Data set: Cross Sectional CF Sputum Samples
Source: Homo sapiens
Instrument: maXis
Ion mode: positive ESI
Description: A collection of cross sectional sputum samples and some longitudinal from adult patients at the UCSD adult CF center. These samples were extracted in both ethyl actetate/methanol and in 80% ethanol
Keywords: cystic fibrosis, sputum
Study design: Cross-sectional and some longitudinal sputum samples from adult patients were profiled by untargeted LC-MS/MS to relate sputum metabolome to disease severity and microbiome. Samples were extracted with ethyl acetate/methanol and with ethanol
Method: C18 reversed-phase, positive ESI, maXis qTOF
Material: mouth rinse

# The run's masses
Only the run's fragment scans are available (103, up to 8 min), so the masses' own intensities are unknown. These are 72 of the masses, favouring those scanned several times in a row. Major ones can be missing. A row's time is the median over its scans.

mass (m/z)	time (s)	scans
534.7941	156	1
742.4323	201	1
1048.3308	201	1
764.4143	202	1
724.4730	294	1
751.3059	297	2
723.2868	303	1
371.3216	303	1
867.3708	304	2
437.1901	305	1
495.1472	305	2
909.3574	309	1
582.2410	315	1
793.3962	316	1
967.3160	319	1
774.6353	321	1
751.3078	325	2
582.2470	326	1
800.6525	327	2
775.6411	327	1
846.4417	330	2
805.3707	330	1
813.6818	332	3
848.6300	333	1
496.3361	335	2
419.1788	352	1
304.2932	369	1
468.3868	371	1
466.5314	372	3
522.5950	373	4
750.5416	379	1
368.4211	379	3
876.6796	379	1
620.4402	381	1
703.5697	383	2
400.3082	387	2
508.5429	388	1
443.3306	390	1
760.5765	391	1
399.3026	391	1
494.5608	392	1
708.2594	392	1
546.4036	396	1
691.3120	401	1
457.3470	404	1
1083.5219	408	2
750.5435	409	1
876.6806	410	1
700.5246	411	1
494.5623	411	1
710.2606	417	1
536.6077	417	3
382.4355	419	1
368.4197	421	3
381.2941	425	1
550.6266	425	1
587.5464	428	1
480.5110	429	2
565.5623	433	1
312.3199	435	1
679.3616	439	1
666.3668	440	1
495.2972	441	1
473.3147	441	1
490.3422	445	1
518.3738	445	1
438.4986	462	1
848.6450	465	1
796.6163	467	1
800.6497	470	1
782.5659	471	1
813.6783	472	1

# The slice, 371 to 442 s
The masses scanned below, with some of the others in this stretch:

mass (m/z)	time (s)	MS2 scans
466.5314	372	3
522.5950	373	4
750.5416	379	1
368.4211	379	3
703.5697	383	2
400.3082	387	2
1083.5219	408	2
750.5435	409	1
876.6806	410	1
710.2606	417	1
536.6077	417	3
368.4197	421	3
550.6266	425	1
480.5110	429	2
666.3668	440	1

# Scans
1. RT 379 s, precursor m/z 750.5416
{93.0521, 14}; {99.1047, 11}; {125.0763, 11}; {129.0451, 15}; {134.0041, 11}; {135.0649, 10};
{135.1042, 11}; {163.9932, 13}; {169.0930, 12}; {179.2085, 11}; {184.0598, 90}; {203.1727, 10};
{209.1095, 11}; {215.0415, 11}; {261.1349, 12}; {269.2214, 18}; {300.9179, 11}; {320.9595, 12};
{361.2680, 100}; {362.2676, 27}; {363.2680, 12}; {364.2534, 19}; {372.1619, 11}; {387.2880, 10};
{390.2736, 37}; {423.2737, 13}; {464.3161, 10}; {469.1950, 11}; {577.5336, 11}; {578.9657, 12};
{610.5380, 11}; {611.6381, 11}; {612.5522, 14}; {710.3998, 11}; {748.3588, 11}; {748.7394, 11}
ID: Ion formula probably C43H77NO7P+.

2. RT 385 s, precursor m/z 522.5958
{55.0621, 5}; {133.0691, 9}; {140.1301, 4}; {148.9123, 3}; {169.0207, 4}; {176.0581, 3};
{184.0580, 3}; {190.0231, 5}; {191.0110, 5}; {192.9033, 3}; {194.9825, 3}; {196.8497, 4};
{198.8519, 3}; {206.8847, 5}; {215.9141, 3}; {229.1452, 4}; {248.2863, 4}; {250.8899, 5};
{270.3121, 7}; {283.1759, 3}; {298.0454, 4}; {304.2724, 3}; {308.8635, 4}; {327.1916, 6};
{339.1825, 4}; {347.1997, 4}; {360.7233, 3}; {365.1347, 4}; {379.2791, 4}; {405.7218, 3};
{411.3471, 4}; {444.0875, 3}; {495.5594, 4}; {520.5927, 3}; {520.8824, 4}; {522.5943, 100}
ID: Ion formula probably C36H76N+.

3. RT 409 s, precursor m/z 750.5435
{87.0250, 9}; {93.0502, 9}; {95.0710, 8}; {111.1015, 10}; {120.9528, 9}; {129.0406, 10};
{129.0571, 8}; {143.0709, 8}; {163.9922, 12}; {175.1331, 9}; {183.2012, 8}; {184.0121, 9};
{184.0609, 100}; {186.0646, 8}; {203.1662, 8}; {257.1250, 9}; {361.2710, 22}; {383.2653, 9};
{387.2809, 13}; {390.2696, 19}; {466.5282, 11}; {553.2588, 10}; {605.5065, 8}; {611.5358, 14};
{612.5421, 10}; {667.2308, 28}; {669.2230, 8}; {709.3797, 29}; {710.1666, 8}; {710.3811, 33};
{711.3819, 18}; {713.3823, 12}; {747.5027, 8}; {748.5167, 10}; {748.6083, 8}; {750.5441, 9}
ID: Likely formula C43H78NO8P ([M+H-H2O]+, ion C43H77NO7P+).
Annotated peaks:
143.0709 C7H11O3+
175.1331 C9H19O3+
361.2710 C23H37O3+
605.5065 C38H70O3P+ (C5H7NO4 lost)
611.5358 C41H71O3+ (C2H6NO4P lost)
750.5441 precursor

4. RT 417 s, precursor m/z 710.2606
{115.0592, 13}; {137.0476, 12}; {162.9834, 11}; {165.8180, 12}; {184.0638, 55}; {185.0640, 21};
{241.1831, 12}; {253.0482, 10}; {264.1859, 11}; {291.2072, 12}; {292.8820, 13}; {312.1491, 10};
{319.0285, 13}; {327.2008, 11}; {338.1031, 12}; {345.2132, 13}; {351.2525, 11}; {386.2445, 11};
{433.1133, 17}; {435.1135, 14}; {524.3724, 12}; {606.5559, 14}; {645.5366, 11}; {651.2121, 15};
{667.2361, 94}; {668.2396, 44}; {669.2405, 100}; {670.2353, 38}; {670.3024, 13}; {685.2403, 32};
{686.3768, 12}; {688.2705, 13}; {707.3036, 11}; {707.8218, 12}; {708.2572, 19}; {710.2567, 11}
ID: Likely formula C29H41N11O5S2 ([M+Na]+, ion C29H41N11NaO5S2+).
Structure candidates for C29H41N11O5S2 [M+Na]+, most likely first:
NC(=O)C1CSSCC(NC(=O)CCN=C(N)N)C(=O)NC(CCCN=C(N)N)C(=O)NC(Cc2ccc3ccccc3c2)C(=O)N1 (38%)
not listed (62%)
Annotated peaks:
137.0476 C7H7NO2+•
264.1859 C10H26N5OS+
651.2121 C28H36N8NaO5S2+ (CH5N3 lost)
667.2361 C28H38N9NaO5S2+•
710.2567 precursor

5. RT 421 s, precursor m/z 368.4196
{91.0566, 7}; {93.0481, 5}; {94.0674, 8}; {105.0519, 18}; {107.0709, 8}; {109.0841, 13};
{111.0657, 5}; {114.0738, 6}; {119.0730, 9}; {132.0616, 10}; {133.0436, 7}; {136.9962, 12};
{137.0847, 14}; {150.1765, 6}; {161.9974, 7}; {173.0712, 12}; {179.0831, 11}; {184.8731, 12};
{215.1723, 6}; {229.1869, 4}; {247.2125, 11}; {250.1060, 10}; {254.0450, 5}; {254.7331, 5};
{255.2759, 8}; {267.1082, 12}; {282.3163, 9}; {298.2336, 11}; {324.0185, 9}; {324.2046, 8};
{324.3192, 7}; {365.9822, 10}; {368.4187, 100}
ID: By mass alone: 111.0657 C4H7N4+, 107.0709 C4H11O3+. No formula scored well. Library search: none.

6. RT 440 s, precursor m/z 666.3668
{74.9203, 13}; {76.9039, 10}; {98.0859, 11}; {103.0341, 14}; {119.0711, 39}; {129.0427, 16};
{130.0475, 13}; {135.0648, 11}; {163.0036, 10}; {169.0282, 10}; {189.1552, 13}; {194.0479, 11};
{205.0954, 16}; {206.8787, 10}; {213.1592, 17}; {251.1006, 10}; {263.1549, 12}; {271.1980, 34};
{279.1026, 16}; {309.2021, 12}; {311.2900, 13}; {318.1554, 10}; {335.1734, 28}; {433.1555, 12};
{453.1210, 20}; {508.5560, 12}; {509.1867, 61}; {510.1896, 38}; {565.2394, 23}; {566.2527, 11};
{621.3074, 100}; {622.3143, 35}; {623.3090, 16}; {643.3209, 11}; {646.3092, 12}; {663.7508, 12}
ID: Precursor loses C2H7N to 621.3074. By mass alone: 119.0711 C5H11O3+. No formula scored well. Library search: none.

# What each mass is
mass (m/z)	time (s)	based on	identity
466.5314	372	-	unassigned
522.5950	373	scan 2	tentatively C36H76N+
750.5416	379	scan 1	tentatively C43H77NO7P+
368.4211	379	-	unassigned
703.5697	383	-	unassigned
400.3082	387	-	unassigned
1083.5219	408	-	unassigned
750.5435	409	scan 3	probably C43H78NO8P [M+H-H2O]+
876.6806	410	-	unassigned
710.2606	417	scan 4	probably C29H41N11O5S2 [M+Na]+
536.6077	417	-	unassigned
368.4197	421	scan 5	unassigned
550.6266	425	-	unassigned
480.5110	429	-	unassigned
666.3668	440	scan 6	unassigned